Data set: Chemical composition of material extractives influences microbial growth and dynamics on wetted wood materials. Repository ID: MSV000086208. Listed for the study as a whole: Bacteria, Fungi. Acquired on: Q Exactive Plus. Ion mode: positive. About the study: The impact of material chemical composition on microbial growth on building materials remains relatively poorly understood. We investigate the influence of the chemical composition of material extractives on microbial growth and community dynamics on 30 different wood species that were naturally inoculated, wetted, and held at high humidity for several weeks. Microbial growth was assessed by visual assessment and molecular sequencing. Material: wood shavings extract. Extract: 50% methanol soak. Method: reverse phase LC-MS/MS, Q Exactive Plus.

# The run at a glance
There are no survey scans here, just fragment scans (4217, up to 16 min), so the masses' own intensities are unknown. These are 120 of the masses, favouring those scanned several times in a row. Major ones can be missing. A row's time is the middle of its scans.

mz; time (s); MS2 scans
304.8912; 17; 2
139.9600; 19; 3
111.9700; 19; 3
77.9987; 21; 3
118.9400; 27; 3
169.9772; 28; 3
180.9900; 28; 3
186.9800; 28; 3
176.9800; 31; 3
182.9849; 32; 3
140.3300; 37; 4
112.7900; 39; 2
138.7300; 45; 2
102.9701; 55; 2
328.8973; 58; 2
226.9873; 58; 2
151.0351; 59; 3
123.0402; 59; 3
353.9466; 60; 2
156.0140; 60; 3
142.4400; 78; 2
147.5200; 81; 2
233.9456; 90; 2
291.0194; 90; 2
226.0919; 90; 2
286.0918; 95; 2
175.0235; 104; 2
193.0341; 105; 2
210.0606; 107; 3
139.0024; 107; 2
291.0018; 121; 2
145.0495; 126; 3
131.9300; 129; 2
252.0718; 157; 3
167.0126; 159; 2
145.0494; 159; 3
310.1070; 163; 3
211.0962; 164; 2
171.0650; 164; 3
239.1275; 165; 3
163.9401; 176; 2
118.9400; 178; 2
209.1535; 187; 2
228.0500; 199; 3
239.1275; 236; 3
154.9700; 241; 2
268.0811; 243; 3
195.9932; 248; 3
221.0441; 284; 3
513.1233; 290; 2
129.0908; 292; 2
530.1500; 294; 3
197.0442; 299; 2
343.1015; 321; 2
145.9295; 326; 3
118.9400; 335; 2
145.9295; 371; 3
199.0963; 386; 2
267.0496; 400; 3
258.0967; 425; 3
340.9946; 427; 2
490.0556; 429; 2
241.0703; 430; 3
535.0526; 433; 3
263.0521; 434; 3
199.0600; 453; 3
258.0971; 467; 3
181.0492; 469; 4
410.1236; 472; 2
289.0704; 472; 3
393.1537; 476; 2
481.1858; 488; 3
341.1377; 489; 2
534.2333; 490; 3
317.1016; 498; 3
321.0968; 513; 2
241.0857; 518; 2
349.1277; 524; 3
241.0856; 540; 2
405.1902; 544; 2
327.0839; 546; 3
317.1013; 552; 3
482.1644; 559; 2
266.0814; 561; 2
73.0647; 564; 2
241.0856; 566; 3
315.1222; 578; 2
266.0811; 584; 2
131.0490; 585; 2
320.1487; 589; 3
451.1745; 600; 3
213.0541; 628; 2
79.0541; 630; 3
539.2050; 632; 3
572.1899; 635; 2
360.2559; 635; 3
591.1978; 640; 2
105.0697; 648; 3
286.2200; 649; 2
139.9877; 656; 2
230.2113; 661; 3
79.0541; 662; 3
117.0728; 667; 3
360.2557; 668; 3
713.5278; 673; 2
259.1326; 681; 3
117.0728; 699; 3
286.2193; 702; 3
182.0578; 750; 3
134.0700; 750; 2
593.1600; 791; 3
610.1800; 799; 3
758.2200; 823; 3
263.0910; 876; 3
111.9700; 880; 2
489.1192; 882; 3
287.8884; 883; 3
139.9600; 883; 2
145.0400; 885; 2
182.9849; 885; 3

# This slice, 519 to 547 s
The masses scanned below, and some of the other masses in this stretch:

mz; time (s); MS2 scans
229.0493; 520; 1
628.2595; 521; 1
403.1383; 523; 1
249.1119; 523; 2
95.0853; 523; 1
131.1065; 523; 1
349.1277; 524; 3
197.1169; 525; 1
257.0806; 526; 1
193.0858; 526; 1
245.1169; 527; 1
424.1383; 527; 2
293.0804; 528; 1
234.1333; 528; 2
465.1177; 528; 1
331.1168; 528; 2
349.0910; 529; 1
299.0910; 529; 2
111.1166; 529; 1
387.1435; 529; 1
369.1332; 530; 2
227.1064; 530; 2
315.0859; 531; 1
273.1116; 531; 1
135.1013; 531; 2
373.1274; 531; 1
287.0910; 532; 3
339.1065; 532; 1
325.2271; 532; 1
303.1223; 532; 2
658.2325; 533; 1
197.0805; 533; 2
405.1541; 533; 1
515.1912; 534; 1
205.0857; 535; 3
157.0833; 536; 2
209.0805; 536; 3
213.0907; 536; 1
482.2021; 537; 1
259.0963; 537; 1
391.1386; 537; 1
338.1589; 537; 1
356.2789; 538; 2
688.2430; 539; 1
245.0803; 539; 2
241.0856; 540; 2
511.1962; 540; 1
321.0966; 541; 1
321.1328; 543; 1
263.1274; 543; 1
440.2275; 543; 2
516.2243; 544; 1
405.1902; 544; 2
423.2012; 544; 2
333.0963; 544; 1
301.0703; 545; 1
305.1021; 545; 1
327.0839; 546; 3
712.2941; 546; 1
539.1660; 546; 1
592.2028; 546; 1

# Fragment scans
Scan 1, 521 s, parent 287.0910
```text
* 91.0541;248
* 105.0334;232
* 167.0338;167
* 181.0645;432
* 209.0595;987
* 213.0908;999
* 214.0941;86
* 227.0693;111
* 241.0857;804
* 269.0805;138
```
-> Tentatively 7-Hydroxy-6-methoxydihydroflavonol, COc1cc2c(cc1O)OC(c1ccccc1)C(O)C2=O or a related isomer (C16H14O5, [M+H]+).
Fragment ions:
  91.0541 C7H7+ loss of C9H8O5
  105.0334 C7H5O+ loss of C9H10O4
  167.0338 C8H7O4+ loss of C8H8O
  181.0645 C13H9O+ loss of C3H6O4
  209.0595 C14H9O2+ loss of C2H6O3
  213.0908 C14H13O2+ loss of C2H2O3
  227.0693 C14H11O3+ loss of C2H4O2
  241.0857 C15H13O3+ loss of CH2O2
  269.0805 C16H13O4+ loss of H2O

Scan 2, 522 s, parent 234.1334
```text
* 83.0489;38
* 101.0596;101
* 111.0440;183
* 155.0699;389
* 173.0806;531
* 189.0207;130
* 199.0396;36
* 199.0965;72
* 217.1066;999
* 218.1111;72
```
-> Likely Lactone G (AA-DEG), O=C1CCCCC(=O)OCCOCCO1 (C10H16O5, [M+NH4]+).
Ranked candidates for C10H16O5 [M+NH4]+:
  Lactone G (AA-DEG), O=C1CCCCC(=O)OCCOCCO1, p=83%
  not listed, p=17%
Fragment ions:
  101.0596 C5H9O2+ loss of C5H11NO3
  111.0440 C6H7O2+
  155.0699 C8H11O3+
  173.0806 C8H13O4+ loss of C2H7NO
  199.0965 C10H15O4+ loss of H2O + NH3
  217.1066 C10H17O5+ loss of NH3

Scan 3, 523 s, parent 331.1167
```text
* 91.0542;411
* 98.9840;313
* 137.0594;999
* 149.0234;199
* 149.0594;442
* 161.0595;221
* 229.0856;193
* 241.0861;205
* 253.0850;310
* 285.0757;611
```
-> Likely formula C18H18O6 ([M+H]+, ion C18H19O6+).
Fragment ions:
  91.0542 C7H7+
  137.0594 C8H9O2+ loss of C10H10O4
  149.0234 C8H5O3+ loss of C10H14O3
  149.0594 C9H9O2+ loss of C9H10O4
  161.0595 C10H9O2+ loss of C8H10O4
  229.0856 C14H13O3+ loss of C4H6O3
  241.0861 C15H13O3+ loss of C3H6O3
  253.0850 C16H13O3+ loss of C2H6O3
  285.0757 C16H13O5+ loss of C2H6O

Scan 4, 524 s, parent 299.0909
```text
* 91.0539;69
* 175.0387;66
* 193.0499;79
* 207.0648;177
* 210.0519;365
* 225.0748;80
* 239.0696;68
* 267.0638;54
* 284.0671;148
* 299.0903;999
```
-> Tentative composition C17H15O5+.
Fragment ions:
  91.0539 C7H7+
  175.0387 C10H7O3+ loss of C7H8O2
  193.0499 C10H9O4+ loss of C7H6O
  207.0648 C11H11O4+ loss of C6H4O
  239.0696 C15H11O3+ loss of C2H4O2
  267.0638 C16H11O4+ loss of CH4O
  299.0903 precursor

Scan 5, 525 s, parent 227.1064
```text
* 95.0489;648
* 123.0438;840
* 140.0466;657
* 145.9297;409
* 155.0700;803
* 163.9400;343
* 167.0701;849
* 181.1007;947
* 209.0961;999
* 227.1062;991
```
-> Tentative composition C15H15O2+.
Fragment ions:
  95.0489 C6H7O+ loss of C9H8O
  123.0438 C7H7O2+ loss of C8H8
  181.1007 C14H13+ loss of CH2O2
  209.0961 C15H13O+ loss of H2O
  227.1062 precursor

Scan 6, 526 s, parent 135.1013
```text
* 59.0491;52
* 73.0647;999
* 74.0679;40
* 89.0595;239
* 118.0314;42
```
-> Likely 2-(2-Ethoxyethoxy)ethanol, CCOCCOCCO (C6H14O3, [M+H]+).
Ranked candidates for C6H14O3 [M+H]+:
  2-(2-Ethoxyethoxy)ethanol, CCOCCOCCO, p=80%
  not listed, p=20%
Fragment ions:
  59.0491 C3H7O+ loss of C3H8O2
  73.0647 C4H9O+ loss of C2H6O2
  89.0595 C4H9O2+ loss of C2H6O

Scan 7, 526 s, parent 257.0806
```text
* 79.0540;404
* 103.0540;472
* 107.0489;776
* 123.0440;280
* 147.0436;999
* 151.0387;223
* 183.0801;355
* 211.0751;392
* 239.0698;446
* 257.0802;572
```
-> Ion formula C15H13O4+; adduct and structure open.
Fragment ions:
  79.0540 C6H7+ loss of C9H6O4
  103.0540 C8H7+ loss of C7H6O4
  107.0489 C7H7O+ loss of C8H6O3
  123.0440 C7H7O2+ loss of C8H6O2
  147.0436 C9H7O2+ loss of C6H6O2
  151.0387 C8H7O3+ loss of C7H6O
  183.0801 C13H11O+ loss of C2H2O3
  211.0751 C14H11O2+ loss of CH2O2
  239.0698 C15H11O3+ loss of H2O
  257.0802 precursor

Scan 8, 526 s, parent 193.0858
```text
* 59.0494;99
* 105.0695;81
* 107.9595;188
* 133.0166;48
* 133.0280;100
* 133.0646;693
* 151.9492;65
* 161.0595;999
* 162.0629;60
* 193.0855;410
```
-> Ion formula C11H13O3+; adduct and structure open.
Fragment ions:
  59.0494 C3H7O+ loss of C8H6O2
  105.0695 C8H9+ loss of C3H4O3
  133.0280 C8H5O2+ loss of C3H8O
  133.0646 C9H9O+ loss of C2H4O2
  161.0595 C10H9O2+ loss of CH4O
  193.0855 precursor

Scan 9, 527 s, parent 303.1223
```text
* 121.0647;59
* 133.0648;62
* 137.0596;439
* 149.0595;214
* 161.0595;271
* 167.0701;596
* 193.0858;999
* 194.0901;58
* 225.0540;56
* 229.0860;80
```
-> Likely formula C17H18O5 ([M+H]+, ion C17H19O5+).
Ranked candidates for C17H18O5 [M+H]+:
  COc1cc(C2COc3cc(O)ccc3C2)cc(O)c1OC, p=18%
  COc1ccc(C2COc3cc(O)ccc3C2)c(OC)c1O, p=12%
  3-(2-Hydroxy-3,4-dimethoxyphenyl)-7-chromanol, COc1ccc(C2COc3cc(O)ccc3C2)c(O)c1OC, p=10%
  Sphaerosin, COc1c(O)ccc(C2COc3cc(O)ccc3C2)c1OC, p=5%
  5'-Methoxyvestitol, COc1cc(O)c(C2COc3cc(O)ccc3C2)cc1OC, p=5%
  not listed, p=50%
Fragment ions:
  121.0647 C8H9O+ loss of C9H10O4
  133.0648 C9H9O+ loss of C8H10O4
  137.0596 C8H9O2+ loss of C9H10O3
  149.0595 C9H9O2+ loss of C8H10O3
  161.0595 C10H9O2+ loss of C7H10O3
  167.0701 C9H11O3+ loss of C8H8O2
  193.0858 C11H13O3+ loss of C6H6O2
  225.0540 C14H9O3+
  229.0860 C14H13O3+ loss of C3H6O2

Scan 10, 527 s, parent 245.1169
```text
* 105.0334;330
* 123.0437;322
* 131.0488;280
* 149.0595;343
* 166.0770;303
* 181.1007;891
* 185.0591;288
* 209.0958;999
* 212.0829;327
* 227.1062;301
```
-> Tentative composition C15H17O3+.
Fragment ions:
  105.0334 C7H5O+ loss of C8H12O2
  123.0437 C7H7O2+ loss of C8H10O
  131.0488 C9H7O+ loss of C6H10O2
  149.0595 C9H9O2+ loss of C6H8O
  181.1007 C14H13+ loss of CH2O2 + H2O
  185.0591 C12H9O2+ loss of C3H8O
  209.0958 C15H13O+ loss of 2 H2O
  227.1062 C15H15O2+ loss of H2O

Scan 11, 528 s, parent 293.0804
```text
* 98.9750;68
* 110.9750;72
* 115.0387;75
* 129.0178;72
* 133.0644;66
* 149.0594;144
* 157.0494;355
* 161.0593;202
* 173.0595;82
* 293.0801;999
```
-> Tentative composition C16H14NaO4+. This ion alone may not settle the call.
Fragment ions:
  115.0387 C5H7O3+ loss of C11H7NaO
  129.0178 C5H5O4+ loss of C11H9Na
  133.0644 C9H9O+ loss of C7H5NaO3
  149.0594 C9H9O2+ loss of C7H5NaO2
  157.0494 C7H9O4+ loss of C9H5Na
  161.0593 C10H9O2+ loss of C6H5NaO2
  173.0595 C11H9O2+ loss of C5H5NaO2
  293.0801 precursor

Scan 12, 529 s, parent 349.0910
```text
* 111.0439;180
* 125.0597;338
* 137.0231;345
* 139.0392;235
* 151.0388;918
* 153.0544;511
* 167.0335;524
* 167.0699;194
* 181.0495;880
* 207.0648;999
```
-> Tentative composition C17H17O8+. This scan alone may not settle the call.
Fragment ions:
  111.0439 C6H7O2+
  125.0597 C7H9O2+
  137.0231 C7H5O3+
  139.0392 C7H7O3+
  151.0388 C8H7O3+ loss of C9H10O5
  153.0544 C8H9O3+ loss of C9H8O5
  167.0335 C8H7O4+ loss of C9H10O4
  167.0699 C9H11O3+ loss of C8H6O5
  181.0495 C9H9O4+ loss of C8H8O4
  207.0648 C11H11O4+ loss of C6H6O4

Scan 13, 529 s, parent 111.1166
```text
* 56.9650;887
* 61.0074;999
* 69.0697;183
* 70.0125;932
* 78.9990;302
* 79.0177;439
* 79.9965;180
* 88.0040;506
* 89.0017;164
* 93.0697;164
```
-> Tentative composition C8H15+. The call may need more than this one scan. Much of the strong signal is not assigned to this ion.

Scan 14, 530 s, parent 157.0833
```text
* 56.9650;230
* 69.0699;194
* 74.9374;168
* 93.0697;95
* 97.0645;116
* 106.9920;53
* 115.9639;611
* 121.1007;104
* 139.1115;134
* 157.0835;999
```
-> Tentative composition C6H14NaO3+. This scan alone may not settle the call.

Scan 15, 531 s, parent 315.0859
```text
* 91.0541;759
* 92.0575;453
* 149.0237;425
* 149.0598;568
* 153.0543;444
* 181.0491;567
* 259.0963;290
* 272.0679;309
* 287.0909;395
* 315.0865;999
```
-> Tentative composition C17H15O6+.
Fragment ions:
  91.0541 C7H7+
  149.0237 C8H5O3+ loss of C9H10O3
  149.0598 C9H9O2+ loss of C8H6O4
  153.0543 C8H9O3+ loss of C9H6O3
  181.0491 C9H9O4+ loss of C8H6O2
  259.0963 C15H15O4+ loss of C2O2
  287.0909 C16H15O5+ loss of CO
  315.0865 precursor

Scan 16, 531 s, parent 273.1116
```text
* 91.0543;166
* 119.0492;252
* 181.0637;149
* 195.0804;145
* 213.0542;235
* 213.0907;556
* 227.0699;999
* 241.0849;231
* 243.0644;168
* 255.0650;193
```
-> Likely formula C16H16O4 ([M+H]+, ion C16H17O4+).
Fragment ions:
  91.0543 C7H7+ loss of C9H10O4
  119.0492 C8H7O+ loss of C8H10O3
  181.0637 C13H9O+ loss of C3H8O3
  195.0804 C14H11O+ loss of C2H6O3
  213.0542 C13H9O3+ loss of C3H8O
  213.0907 C14H13O2+ loss of C2H4O2
  227.0699 C14H11O3+ loss of C2H6O
  241.0849 C15H13O3+ loss of CH4O
  243.0644 C14H11O4+ loss of C2H6

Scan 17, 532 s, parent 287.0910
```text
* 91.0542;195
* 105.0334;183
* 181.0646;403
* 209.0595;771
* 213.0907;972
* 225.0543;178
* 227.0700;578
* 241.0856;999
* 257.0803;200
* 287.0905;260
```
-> Tentatively 7-Hydroxy-6-methoxydihydroflavonol, COc1cc2c(cc1O)OC(c1ccccc1)C(O)C2=O or a related isomer (C16H14O5, [M+H]+).
Fragment ions:
  91.0542 C7H7+ loss of C9H8O5
  105.0334 C7H5O+ loss of C9H10O4
  181.0646 C13H9O+ loss of C3H6O4
  209.0595 C14H9O2+ loss of C2H6O3
  213.0907 C14H13O2+ loss of C2H2O3
  225.0543 C14H9O3+ loss of C2H6O2
  227.0700 C14H11O3+ loss of C2H4O2
  241.0856 C15H13O3+ loss of CH2O2
  257.0803 C15H13O4+ loss of CH2O
  287.0905 precursor

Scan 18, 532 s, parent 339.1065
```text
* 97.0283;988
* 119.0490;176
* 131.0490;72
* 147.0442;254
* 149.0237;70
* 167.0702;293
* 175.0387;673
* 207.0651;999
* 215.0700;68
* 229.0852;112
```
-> Likely formula C16H18O8 ([M+H]+, ion C16H19O8+).
Ranked candidates for C16H18O8 [M+H]+:
  COc1cc(C=CC(=O)OCC2OC(=O)CC2O)cc(OC)c1O (in silico), p=11%
  not listed, p=89%
Fragment ions:
  97.0283 C5H5O2+
  119.0490 C8H7O+
  131.0490 C9H7O+
  147.0442 C9H7O2+ loss of C7H12O6
  149.0237 C8H5O3+ loss of C8H14O5
  167.0702 C9H11O3+ loss of C7H8O5
  175.0387 C10H7O3+ loss of C6H12O5
  207.0651 C11H11O4+ loss of C5H8O4
  215.0700 C13H11O3+ loss of C3H8O5
  229.0852 C14H13O3+ loss of C2H6O5

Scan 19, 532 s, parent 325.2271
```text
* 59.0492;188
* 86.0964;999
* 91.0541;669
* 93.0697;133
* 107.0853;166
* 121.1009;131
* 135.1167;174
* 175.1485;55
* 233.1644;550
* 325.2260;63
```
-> Likely Denatonium, CC[N+](CC)(CC(=O)Nc1c(C)cccc1C)Cc1ccccc1 (C21H29N2O, [M]+). Likely class: Carboxylic acids and derivatives.
Ranked candidates for C21H29N2O [M]+:
  Denatonium, CC[N+](CC)(CC(=O)Nc1c(C)cccc1C)Cc1ccccc1, p=86%
  not listed, p=14%
Fragment ions:
  59.0492 C3H7O+
  86.0964 C5H12N+
  91.0541 C7H7+ benzyl/tropylium
  93.0697 C7H9+
  107.0853 C8H11+
  121.1009 C9H13+
  135.1167 C10H15+ loss of C11H14N2O
  175.1485 C13H19+ loss of C8H10N2O
  233.1644 C14H21N2O+ loss of C7H8
  325.2260 precursor

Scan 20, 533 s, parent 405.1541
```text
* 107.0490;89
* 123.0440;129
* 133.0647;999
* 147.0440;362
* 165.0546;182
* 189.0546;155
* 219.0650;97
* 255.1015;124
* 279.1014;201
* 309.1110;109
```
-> Tentative composition C21H25O8+.
Fragment ions:
  107.0490 C7H7O+
  123.0440 C7H7O2+
  133.0647 C9H9O+
  147.0440 C9H7O2+
  165.0546 C9H9O3+
  189.0546 C11H9O3+
  219.0650 C12H11O4+ loss of C9H14O4
  255.1015 C16H15O3+ loss of C5H10O5
  279.1014 C18H15O3+
  309.1110 C19H17O4+

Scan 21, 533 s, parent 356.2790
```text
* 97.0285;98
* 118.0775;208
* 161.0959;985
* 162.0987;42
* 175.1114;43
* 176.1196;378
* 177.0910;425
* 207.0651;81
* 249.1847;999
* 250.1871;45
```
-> Tentative composition C20H38NO4+.
Fragment ions:
  97.0285 C5H5O2+
  161.0959 C11H13O+
  175.1114 C12H15O+
  177.0910 C11H13O2+

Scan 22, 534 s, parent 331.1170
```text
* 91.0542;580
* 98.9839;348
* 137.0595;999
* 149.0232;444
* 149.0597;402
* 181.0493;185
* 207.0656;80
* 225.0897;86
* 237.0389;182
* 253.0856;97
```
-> Likely formula C18H18O6 ([M+H]+, ion C18H19O6+).
Fragment ions:
  91.0542 C7H7+
  137.0595 C8H9O2+ loss of C10H10O4
  149.0232 C8H5O3+ loss of C10H14O3
  149.0597 C9H9O2+ loss of C9H10O4
  181.0493 C9H9O4+ loss of C9H10O2
  207.0656 C11H11O4+ loss of C7H8O2
  225.0897 C15H13O2+ loss of C3H6O4
  237.0389 C11H9O6+ loss of C7H10
  253.0856 C16H13O3+ loss of C2H6O3

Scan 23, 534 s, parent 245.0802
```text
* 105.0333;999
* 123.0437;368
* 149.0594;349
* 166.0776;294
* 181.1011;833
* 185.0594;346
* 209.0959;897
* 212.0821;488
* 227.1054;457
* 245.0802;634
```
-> Tentative composition C14H13O4+.
Fragment ions:
  105.0333 C7H5O+ loss of C7H8O3
  123.0437 C7H7O2+ loss of C7H6O2
  149.0594 C9H9O2+ loss of C5H4O2
  185.0594 C12H9O2+ loss of C2H4O2
  245.0802 precursor

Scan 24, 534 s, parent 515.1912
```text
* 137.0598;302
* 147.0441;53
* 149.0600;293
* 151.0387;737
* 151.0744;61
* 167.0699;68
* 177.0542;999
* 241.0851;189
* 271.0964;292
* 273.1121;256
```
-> Tentative composition C27H31O10+.
Fragment ions:
  137.0598 C8H9O2+
  147.0441 C9H7O2+
  149.0600 C9H9O2+
  151.0387 C8H7O3+
  151.0744 C9H11O2+
  167.0699 C9H11O3+
  177.0542 C10H9O3+
  241.0851 C15H13O3+
  271.0964 C16H15O4+
  273.1121 C16H17O4+

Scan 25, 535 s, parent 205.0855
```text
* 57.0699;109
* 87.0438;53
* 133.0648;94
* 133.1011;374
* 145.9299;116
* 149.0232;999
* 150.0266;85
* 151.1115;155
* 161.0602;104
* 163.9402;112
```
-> Tentative composition C12H13O3+. Likely class: Benzene and substituted derivatives.
Ranked candidates for C12H14O4 [M+H-H2O]+:
  Monobutyl phthalate, CCCCOC(=O)c1ccccc1C(=O)O, p=24%
  not listed, p=76%
Fragment ions:
  57.0699 C4H9+ loss of C8H4O3
  87.0438 C4H7O2+ loss of C8H6O
  133.0648 C9H9O+ loss of C3H4O2
  133.1011 C10H13+ loss of C2O3
  149.0232 C8H5O3+ loss of C4H8
  161.0602 C10H9O2+ loss of C2H4O

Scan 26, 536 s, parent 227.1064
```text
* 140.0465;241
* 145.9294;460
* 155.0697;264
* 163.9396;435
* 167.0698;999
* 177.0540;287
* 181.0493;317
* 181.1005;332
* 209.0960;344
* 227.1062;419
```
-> Tentative composition C15H15O2+. Much of the strong signal is not assigned to this ion.

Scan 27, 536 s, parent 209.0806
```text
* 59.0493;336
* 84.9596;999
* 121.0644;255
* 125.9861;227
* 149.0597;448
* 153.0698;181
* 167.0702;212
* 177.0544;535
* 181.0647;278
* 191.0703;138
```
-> Ion formula C11H13O4+; adduct and structure open.
Ranked candidates for C11H12O4 [M+H]+:
  Sinapaldehyde, COc1cc(C=CC=O)cc(OC)c1O, p=19%
  Methyl ferulate, COC(=O)C=Cc1ccc(O)c(OC)c1, p=6%
  not listed, p=75%
Fragment ions:
  59.0493 C3H7O+ loss of C8H6O3
  121.0644 C8H9O+ loss of C3H4O3
  149.0597 C9H9O2+ loss of C2H4O2
  167.0702 C9H11O3+ loss of C2H2O
  177.0544 C10H9O3+ loss of CH4O
  191.0703 C11H11O3+ loss of H2O

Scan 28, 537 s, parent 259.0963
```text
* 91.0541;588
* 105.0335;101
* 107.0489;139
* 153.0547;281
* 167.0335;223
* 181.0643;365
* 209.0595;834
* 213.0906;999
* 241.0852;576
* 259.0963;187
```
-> Likely formula C15H14O4 ([M+H]+, ion C15H15O4+).
Ranked candidates for C15H14O4 [M+H]+:
  1-(2,5-dihydroxy-4-methoxyphenyl)-2-phenylethanone, COc1cc(O)c(C(=O)Cc2ccccc2)cc1O, p=17%
  1-(2,4-dihydroxy-5-methoxyphenyl)-2-phenylethan-1-one, COc1cc(C(=O)Cc2ccccc2)c(O)cc1O, p=14%
  1-(2,3-dihydroxy-4-methoxyphenyl)-2-phenylethanone, COc1ccc(C(=O)Cc2ccccc2)c(O)c1O, p=3%
  not listed, p=66%
Fragment ions:
  91.0541 C7H7+ loss of C8H8O4
  105.0335 C7H5O+ loss of C8H10O3
  107.0489 C7H7O+ loss of C8H8O3
  153.0547 C8H9O3+ loss of C7H6O
  167.0335 C8H7O4+ loss of C7H8
  181.0643 C13H9O+ loss of C2H6O3
  209.0595 C14H9O2+
  213.0906 C14H13O2+ loss of CH2O2
  241.0852 C15H13O3+ loss of H2O
  259.0963 precursor

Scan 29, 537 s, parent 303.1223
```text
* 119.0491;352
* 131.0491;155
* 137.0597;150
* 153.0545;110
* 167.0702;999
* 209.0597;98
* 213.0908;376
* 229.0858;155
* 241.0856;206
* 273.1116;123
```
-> Tentative composition C17H19O5+. This scan alone may not settle the call.
Ranked candidates for C17H18O5 [M+H]+:
  COc1cc(C2COc3cc(O)ccc3C2)cc(O)c1OC, p=11%
  COc1ccc(C2COc3cc(O)ccc3C2)c(OC)c1O, p=7%
  3-(2-Hydroxy-3,4-dimethoxyphenyl)-7-chromanol, COc1ccc(C2COc3cc(O)ccc3C2)c(O)c1OC, p=6%
  Sphaerosin, COc1c(O)ccc(C2COc3cc(O)ccc3C2)c1OC, p=3%
  5'-Methoxyvestitol, COc1cc(O)c(C2COc3cc(O)ccc3C2)cc1OC, p=3%
  not listed, p=70%
Fragment ions:
  119.0491 C8H7O+ loss of C9H12O4
  131.0491 C9H7O+ loss of C8H12O4
  137.0597 C8H9O2+ loss of C9H10O3
  153.0545 C8H9O3+ loss of C9H10O2
  167.0702 C9H11O3+ loss of C8H8O2
  209.0597 C14H9O2+
  213.0908 C14H13O2+ loss of C3H6O3
  229.0858 C14H13O3+ loss of C3H6O2
  241.0856 C15H13O3+ loss of C2H6O2
  273.1116 C16H17O4+ loss of CH2O

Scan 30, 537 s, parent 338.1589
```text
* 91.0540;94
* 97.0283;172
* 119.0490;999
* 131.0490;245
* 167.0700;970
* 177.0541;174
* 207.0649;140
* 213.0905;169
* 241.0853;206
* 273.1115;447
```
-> Tentative composition C17H24NO6+.
Fragment ions:
  91.0540 C7H7+
  97.0283 C5H5O2+
  119.0490 C8H7O+
  131.0490 C9H7O+
  167.0700 C9H11O3+ loss of C8H13NO3
  177.0541 C10H9O3+ loss of C7H15NO3
  207.0649 C11H11O4+ loss of C6H13NO2
  213.0905 C14H13O2+
  241.0853 C15H13O3+
  273.1115 C16H17O4+

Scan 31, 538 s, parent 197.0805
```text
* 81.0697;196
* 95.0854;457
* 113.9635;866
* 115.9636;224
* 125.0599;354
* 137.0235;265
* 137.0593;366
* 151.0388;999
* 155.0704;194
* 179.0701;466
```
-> Tentatively beta-Hydroxypropiovanillone, COc1cc(C(=O)CCO)ccc1O (C10H12O4, [M+H]+).
Ranked candidates for C10H12O4 [M+H]+:
  beta-Hydroxypropiovanillone, COc1cc(C(=O)CCO)ccc1O, p=60%
  2,4'-dihydroxy-3'-methoxypropiophenone, COc1cc(C(=O)C(C)O)ccc1O, p=3%
  not listed, p=37%
Fragment ions:
  81.0697 C6H9+ loss of C4H4O4
  95.0854 C7H11+ loss of C3H2O4
  125.0599 C7H9O2+ loss of C3H4O2
  137.0235 C7H5O3+ loss of C3H8O
  137.0593 C8H9O2+ loss of C2H4O2
  151.0388 C8H7O3+ loss of C2H6O
  155.0704 C8H11O3+ loss of C2H2O
  179.0701 C10H11O3+ loss of H2O

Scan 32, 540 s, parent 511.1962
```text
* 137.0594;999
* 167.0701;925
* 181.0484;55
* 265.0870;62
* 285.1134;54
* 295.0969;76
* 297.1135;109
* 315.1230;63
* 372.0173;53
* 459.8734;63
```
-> Tentative composition C28H31O9+.
Fragment ions:
  137.0594 C8H9O2+
  167.0701 C9H11O3+
  181.0484 C9H9O4+
  265.0870 C17H13O3+
  285.1134 C17H17O4+
  295.0969 C18H15O4+
  297.1135 C18H17O4+
  315.1230 C18H19O5+ loss of C10H12O4

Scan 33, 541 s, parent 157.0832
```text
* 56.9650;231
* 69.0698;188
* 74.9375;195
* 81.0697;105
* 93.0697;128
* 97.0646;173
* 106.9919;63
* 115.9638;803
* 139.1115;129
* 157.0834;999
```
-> Tentative composition C6H14NaO3+. This scan alone may not settle the call. Much of the strong signal is not assigned to this ion.

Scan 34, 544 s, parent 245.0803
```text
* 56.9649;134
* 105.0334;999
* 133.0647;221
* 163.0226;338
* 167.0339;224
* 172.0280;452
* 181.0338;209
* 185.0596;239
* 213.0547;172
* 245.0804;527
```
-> Ion formula C14H13O4+; adduct and structure open.
Fragment ions:
  105.0334 C7H5O+ loss of C7H8O3
  133.0647 C9H9O+ loss of C5H4O3
  167.0339 C8H7O4+ loss of C6H6
  185.0596 C12H9O2+ loss of C2H4O2
  213.0547 C13H9O3+ loss of CH4O
  245.0804 precursor

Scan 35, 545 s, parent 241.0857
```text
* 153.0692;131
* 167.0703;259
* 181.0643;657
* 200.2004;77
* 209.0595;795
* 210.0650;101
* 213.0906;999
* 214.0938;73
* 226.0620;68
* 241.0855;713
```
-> Appears at about the same time as scan 28, and together they fit one molecule, C15H14O4, as [M+H]+ there and [M+H-H2O]+ here. That would make the ion C15H13O3+.
Fragment ions:
  153.0692 C12H9+ loss of C3H4O3
  181.0643 C13H9O+ loss of C2H4O2
  209.0595 C14H9O2+ loss of CH4O
  213.0906 C14H13O2+ loss of CO
  241.0855 precursor

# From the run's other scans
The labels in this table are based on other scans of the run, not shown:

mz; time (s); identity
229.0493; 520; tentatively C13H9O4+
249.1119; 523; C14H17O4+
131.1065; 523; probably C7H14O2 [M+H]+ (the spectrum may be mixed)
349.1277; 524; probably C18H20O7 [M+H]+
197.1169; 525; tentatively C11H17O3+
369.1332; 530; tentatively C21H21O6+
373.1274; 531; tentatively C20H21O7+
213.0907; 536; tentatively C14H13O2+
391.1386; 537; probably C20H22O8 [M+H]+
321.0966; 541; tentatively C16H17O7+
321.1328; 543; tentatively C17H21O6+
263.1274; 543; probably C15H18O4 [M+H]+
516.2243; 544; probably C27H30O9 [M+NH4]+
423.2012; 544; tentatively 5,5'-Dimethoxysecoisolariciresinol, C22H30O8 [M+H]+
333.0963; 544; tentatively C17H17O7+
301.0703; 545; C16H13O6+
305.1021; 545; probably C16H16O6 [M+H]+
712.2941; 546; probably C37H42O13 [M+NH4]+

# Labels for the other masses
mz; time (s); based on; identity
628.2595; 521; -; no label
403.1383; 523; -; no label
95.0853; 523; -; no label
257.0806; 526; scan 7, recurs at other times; C15H13O4+ (perhaps background, or a peak's tail)
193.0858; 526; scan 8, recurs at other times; C11H13O3+ (perhaps background, or a peak's tail)
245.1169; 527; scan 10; tentatively C15H17O3+
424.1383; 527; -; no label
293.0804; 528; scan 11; tentatively C16H14NaO4+
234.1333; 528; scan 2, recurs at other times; likely Lactone G (AA-DEG), C10H16O5 [M+NH4]+, usually a lab contaminant (perhaps background, or a peak's tail)
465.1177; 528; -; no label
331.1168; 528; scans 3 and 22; probably C18H18O6 [M+H]+
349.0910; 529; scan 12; tentatively C17H17O8+
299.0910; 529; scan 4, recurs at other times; tentatively C17H15O5+ (perhaps background, or a peak's tail)
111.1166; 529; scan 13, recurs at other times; tentatively C8H15+ (the spectrum may be mixed) (perhaps background, or a peak's tail)
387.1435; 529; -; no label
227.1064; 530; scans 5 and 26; tentatively C15H15O2+
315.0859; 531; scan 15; tentatively C17H15O6+
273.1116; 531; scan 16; probably C16H16O4 [M+H]+
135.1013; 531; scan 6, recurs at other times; likely 2-(2-Ethoxyethoxy)ethanol, C6H14O3 [M+H]+, usually a lab contaminant (perhaps background, or a peak's tail)
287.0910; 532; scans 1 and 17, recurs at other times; tentatively 7-Hydroxy-6-methoxydihydroflavonol or an isomer, C16H14O5 [M+H]+ (perhaps background, or a peak's tail)
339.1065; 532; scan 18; probably C16H18O8 [M+H]+
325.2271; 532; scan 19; likely Denatonium, C21H29N2O [M]+, usually a lab contaminant
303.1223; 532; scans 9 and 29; probably C17H18O5 [M+H]+
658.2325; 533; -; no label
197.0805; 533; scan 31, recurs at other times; tentatively beta-Hydroxypropiovanillone, C10H12O4 [M+H]+ (perhaps background, or a peak's tail)
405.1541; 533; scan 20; tentatively C21H25O8+
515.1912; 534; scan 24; tentatively C27H31O10+
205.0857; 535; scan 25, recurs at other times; tentatively C12H13O3+ (perhaps background, or a peak's tail)
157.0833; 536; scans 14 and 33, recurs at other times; tentatively C6H14NaO3+ (perhaps background, or a peak's tail)
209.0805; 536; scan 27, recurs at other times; C11H13O4+ (perhaps background, or a peak's tail)
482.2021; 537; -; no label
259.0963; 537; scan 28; probably C15H14O4 [M+H]+
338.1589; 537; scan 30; tentatively C17H24NO6+
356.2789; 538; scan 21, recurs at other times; tentatively C20H38NO4+ (perhaps background, or a peak's tail)
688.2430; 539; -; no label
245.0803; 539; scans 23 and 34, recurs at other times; tentatively C14H13O4+ (perhaps background, or a peak's tail)
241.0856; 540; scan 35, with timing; probably [M+H-H2O]+ of the molecule that gives 259.0963 (C15H14O4)
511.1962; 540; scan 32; tentatively C28H31O9+
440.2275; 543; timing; probably [M+NH4]+ of the molecule that gives 423.2012 (tentatively 5,5'-Dimethoxysecoisolariciresinol)
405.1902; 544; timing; probably [M+H-H2O]+ of the molecule that gives 423.2012 (tentatively 5,5'-Dimethoxysecoisolariciresinol)
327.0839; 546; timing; probably [M+Na]+ of the molecule that gives 305.1021 (C16H16O6)
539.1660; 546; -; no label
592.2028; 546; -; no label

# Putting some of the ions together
- At 537 s, 2 masses probably come from one molecule, C15H14O4: 259.0963 [M+H]+ and 241.0856 [M+H-H2O]+.
- At 544 s, 3 masses probably come from one molecule, tentatively 5,5'-Dimethoxysecoisolariciresinol (C22H30O8): 423.2012 [M+H]+, 440.2275 [M+NH4]+ and 405.1902 [M+H-H2O]+.
- At 545 s, 2 masses probably come from one molecule, C16H16O6: 305.1021 [M+H]+ and 327.0839 [M+Na]+.